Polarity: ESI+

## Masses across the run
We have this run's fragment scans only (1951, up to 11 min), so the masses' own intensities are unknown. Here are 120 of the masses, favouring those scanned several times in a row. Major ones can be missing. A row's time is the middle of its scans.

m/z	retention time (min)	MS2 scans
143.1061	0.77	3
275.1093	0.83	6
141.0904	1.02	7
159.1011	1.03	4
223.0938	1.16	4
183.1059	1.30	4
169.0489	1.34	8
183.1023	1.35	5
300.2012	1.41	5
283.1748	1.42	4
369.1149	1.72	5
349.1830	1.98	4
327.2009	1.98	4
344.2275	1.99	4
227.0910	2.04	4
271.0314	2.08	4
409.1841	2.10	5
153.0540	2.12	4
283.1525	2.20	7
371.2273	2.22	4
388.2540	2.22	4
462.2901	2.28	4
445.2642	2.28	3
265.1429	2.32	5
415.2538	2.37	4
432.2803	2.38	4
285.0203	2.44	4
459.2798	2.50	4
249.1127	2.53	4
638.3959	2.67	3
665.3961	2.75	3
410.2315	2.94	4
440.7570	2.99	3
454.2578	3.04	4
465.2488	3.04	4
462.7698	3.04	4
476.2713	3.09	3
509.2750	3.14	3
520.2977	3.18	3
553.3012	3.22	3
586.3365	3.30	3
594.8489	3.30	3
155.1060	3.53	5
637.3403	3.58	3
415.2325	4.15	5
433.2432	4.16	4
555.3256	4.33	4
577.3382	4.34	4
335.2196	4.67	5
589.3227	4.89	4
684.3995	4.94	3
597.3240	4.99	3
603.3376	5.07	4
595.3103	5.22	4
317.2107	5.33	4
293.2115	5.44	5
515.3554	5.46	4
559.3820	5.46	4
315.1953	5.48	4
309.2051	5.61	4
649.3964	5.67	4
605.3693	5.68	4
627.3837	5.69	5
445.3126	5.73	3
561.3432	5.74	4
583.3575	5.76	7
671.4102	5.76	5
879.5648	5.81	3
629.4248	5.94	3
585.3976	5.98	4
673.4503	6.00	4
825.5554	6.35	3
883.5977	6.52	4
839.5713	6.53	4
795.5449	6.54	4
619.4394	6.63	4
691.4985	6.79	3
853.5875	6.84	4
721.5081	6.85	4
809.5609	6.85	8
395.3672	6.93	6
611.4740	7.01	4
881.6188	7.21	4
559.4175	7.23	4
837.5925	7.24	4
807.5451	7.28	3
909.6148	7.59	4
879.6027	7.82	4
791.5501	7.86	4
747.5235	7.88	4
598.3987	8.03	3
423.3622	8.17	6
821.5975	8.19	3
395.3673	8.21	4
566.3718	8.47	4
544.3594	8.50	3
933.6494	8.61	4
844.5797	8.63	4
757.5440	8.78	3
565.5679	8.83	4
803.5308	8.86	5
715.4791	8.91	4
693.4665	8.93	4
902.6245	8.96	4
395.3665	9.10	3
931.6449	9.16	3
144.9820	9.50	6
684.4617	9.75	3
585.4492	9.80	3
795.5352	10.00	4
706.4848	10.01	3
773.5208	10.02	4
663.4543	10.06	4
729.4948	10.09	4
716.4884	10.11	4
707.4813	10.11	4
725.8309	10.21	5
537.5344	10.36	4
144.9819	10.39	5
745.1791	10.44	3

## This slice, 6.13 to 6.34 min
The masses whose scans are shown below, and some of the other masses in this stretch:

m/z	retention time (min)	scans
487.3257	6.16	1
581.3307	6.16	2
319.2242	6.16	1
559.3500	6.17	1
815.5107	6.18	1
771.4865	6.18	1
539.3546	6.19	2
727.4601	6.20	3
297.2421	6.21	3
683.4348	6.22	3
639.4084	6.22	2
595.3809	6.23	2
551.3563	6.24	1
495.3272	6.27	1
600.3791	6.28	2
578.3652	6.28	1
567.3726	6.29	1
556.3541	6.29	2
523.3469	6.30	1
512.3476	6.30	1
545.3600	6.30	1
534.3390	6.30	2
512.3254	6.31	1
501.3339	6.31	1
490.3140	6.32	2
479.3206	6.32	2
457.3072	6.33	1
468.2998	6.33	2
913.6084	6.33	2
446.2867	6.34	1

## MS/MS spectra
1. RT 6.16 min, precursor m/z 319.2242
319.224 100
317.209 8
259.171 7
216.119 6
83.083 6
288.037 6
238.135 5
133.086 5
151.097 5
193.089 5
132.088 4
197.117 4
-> The ion is C18H32NaO3+. Another ion of the same compound would help confirm this.

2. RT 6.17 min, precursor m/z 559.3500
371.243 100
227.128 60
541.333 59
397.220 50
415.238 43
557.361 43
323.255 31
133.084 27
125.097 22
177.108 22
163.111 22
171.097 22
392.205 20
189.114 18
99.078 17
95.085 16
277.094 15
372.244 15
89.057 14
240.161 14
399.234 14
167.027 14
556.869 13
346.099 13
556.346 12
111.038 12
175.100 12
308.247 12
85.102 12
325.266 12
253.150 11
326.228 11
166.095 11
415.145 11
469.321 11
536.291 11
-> Tentative composition C29H51O10+. This scan alone may not settle the call.

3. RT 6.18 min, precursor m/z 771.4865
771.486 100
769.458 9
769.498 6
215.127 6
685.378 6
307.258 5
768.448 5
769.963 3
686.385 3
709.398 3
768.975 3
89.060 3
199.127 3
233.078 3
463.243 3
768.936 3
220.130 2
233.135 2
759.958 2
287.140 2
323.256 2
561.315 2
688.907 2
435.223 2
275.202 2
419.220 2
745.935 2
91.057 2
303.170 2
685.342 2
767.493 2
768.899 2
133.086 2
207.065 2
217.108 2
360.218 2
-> Tentative composition C41H71O13+. This scan alone may not settle the call.

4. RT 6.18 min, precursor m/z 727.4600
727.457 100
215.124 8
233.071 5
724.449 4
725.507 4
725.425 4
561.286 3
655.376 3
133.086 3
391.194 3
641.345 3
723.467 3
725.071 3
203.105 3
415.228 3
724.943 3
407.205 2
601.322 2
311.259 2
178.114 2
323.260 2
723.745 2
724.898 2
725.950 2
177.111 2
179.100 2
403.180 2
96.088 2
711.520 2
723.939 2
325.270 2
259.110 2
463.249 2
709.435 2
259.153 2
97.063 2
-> Tentative composition C39H67O12+. This scan alone may not settle the call.

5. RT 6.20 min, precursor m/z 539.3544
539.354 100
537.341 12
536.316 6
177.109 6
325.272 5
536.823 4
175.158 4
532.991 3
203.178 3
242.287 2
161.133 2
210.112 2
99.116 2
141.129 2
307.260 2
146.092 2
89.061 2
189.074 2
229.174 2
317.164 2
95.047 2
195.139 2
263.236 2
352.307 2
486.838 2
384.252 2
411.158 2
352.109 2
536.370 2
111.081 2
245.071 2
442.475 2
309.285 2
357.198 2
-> Small ions: 146.092 C5H12N3O2+, 99.116 C7H15+.

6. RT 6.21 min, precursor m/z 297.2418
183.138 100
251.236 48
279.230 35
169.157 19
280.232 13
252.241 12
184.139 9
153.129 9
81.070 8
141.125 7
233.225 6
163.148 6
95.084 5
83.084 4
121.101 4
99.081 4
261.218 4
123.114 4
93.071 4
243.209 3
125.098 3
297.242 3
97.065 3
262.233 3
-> Peaks explained: 279.230 C18H31O2+, 251.236 C17H31O+, 183.138 C11H19O2+. Ion C18H33O3+, likely [M+H]+ of C18H32O3; structure open. (p = 0.88)

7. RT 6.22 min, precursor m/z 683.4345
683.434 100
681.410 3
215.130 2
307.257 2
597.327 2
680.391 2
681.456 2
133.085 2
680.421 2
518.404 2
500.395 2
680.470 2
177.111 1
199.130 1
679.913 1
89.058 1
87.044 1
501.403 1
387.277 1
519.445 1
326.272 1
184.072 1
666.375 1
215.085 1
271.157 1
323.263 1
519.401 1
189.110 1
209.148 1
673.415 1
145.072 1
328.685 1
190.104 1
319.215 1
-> Tentative composition C37H63O11+. This scan alone may not settle the call.

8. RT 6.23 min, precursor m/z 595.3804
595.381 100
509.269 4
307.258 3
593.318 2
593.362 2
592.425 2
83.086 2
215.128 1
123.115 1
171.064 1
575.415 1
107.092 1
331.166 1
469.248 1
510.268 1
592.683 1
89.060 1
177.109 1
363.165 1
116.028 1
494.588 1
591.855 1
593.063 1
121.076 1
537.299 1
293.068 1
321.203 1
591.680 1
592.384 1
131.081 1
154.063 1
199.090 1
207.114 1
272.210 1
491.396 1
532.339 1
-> Tentative composition C31H56NaO9+. Another ion of the same compound would help confirm this.

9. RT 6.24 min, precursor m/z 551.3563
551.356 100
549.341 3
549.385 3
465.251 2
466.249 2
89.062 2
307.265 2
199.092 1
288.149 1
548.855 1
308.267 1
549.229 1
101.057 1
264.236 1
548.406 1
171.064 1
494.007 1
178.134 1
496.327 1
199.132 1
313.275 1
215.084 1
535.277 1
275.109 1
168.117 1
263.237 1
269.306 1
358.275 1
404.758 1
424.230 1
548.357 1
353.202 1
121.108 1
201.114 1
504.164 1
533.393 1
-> Tentative composition C29H52NaO8+. Another ion of the same compound would help confirm this.

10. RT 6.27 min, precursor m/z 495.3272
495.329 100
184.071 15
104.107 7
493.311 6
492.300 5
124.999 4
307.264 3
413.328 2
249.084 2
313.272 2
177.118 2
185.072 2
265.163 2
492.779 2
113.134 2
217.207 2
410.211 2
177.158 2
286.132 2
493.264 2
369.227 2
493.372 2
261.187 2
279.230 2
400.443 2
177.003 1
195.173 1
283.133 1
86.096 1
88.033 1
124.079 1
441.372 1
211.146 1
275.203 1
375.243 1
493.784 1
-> Small ions: 104.107 C5H14NO+, 86.096 C5H12N+. Possible markers: 104.107 (choline).

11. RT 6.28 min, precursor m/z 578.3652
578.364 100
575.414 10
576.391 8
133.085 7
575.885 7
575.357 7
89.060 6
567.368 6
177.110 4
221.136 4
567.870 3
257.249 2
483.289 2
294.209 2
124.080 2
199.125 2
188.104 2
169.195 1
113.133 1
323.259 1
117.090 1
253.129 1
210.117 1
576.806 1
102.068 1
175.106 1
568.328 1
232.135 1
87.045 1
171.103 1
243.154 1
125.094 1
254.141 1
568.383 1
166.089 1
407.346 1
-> Small ions: 117.090 C6H13O2+, 89.060 C4H9O2+. Possible markers: 89.060 (polyethylene glycol unit).

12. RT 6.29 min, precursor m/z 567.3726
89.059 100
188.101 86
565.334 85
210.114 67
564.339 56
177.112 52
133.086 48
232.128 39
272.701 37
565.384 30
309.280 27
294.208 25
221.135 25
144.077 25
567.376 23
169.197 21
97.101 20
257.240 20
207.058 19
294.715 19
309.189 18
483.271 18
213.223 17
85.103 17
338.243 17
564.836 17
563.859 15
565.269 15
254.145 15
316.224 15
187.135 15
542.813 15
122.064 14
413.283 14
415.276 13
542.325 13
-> Small ions: 97.101 C7H13+, 89.059 C4H9O2+. Possible markers: 89.059 (polyethylene glycol unit).

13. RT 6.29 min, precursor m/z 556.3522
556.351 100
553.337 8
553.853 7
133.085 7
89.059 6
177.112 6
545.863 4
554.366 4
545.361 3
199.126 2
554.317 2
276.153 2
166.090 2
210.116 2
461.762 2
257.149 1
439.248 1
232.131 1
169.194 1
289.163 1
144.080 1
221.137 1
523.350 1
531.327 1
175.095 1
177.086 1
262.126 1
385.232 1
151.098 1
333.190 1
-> Small ions: 169.194 C12H25+, 144.080 C10H10N+, 133.085 C6H13O3+, 89.059 C4H9O2+. Possible markers: 133.085 (polyethylene glycol unit), 89.059 (polyethylene glycol unit).

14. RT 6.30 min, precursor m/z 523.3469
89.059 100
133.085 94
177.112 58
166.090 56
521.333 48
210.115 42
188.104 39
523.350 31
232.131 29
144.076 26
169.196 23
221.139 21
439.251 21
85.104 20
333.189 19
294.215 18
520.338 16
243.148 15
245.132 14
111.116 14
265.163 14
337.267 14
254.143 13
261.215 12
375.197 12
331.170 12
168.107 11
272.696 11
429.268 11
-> Small ions: 144.076 C5H10N3O2+, 111.116 C8H15+, 89.059 C4H9O2+. Possible markers: 89.059 (polyethylene glycol unit).

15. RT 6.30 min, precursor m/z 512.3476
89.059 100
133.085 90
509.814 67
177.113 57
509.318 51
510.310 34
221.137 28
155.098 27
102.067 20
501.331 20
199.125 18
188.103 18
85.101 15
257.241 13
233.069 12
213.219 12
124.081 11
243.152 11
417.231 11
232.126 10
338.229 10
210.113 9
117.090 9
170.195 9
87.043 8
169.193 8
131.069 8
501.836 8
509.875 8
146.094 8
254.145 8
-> Small ions: 169.193 C12H25+, 117.090 C6H13O2+, 89.059 C4H9O2+, 87.043 C4H7O2+, 85.101 C6H13+. Possible markers: 89.059 (polyethylene glycol unit).

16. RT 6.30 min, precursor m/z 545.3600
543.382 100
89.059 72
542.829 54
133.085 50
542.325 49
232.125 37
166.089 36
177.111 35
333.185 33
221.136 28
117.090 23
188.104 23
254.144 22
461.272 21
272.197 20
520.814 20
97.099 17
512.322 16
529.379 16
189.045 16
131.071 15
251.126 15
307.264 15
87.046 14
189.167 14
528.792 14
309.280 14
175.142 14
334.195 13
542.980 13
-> Small ions: 117.090 C6H13O2+, 89.059 C4H9O2+. Possible markers: 89.059 (polyethylene glycol unit).

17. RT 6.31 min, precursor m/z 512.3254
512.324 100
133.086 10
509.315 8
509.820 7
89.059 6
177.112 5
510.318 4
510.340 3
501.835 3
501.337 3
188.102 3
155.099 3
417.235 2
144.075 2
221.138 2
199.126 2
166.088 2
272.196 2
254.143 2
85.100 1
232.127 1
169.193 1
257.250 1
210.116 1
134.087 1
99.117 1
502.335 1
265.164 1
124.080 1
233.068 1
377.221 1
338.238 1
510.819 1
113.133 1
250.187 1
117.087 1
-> Small ions: 169.193 C12H25+, 133.086 C6H13O3+, 99.117 C7H15+, 89.059 C4H9O2+, 85.100 C6H13+. Possible markers: 133.086 (polyethylene glycol unit), 89.059 (polyethylene glycol unit).

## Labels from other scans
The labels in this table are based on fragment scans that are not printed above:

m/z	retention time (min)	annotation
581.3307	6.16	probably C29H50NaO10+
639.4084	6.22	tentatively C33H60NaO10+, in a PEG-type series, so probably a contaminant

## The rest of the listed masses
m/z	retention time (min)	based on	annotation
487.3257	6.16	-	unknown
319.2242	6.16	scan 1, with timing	probably [M+Na]+ of the molecule that gives 297.2421 (C18H32O3)
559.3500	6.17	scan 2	tentatively C29H51O10+
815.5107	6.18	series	likely an ethoxylated polymer, in a series 44.026 Da apart in neutral mass
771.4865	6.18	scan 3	tentatively C41H71O13+, in a PEG-type series, so probably a contaminant
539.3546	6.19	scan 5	unknown
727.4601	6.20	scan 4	tentatively C39H67O12+, in a PEG-type series, so probably a contaminant
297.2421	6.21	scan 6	probably C18H32O3 [M+H]+
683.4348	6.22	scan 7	tentatively C37H63O11+, in a PEG-type series, so probably a contaminant
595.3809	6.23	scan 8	tentatively C31H56NaO9+, in a PEG-type series, so probably a contaminant
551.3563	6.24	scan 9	tentatively C29H52NaO8+, in a PEG-type series, so probably a contaminant
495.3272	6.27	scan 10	unknown
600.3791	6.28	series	likely an ethoxylated polymer, in a series 44.026 Da apart in neutral mass
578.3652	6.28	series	likely an ethoxylated polymer, in a series 44.026 Da apart in neutral mass
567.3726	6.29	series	likely an ethoxylated polymer, in a series 44.026 Da apart in neutral mass
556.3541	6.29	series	likely an ethoxylated polymer, in a series 44.026 Da apart in neutral mass
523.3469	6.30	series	likely an ethoxylated polymer, in a series 44.026 Da apart in neutral mass
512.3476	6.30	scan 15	unknown
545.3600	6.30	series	likely an ethoxylated polymer, in a series 44.026 Da apart in neutral mass
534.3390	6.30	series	likely an ethoxylated polymer, in a series 44.026 Da apart in neutral mass
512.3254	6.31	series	likely an ethoxylated polymer, in a series 44.026 Da apart in neutral mass
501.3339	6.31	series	likely an ethoxylated polymer, in a series 44.026 Da apart in neutral mass
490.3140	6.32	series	likely an ethoxylated polymer, in a series 44.026 Da apart in neutral mass
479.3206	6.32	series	likely an ethoxylated polymer, in a series 44.026 Da apart in neutral mass
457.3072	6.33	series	likely an ethoxylated polymer, in a series 44.026 Da apart in neutral mass
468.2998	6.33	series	likely an ethoxylated polymer, in a series 44.026 Da apart in neutral mass
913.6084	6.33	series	likely an ethoxylated polymer, in a series 44.026 Da apart in neutral mass
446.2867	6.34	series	likely an ethoxylated polymer, in a series 44.026 Da apart in neutral mass

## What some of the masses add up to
- At 6.21 min, 2 masses probably come from one molecule, C18H32O3: 297.2421 [M+H]+ and 319.2242 [M+Na]+.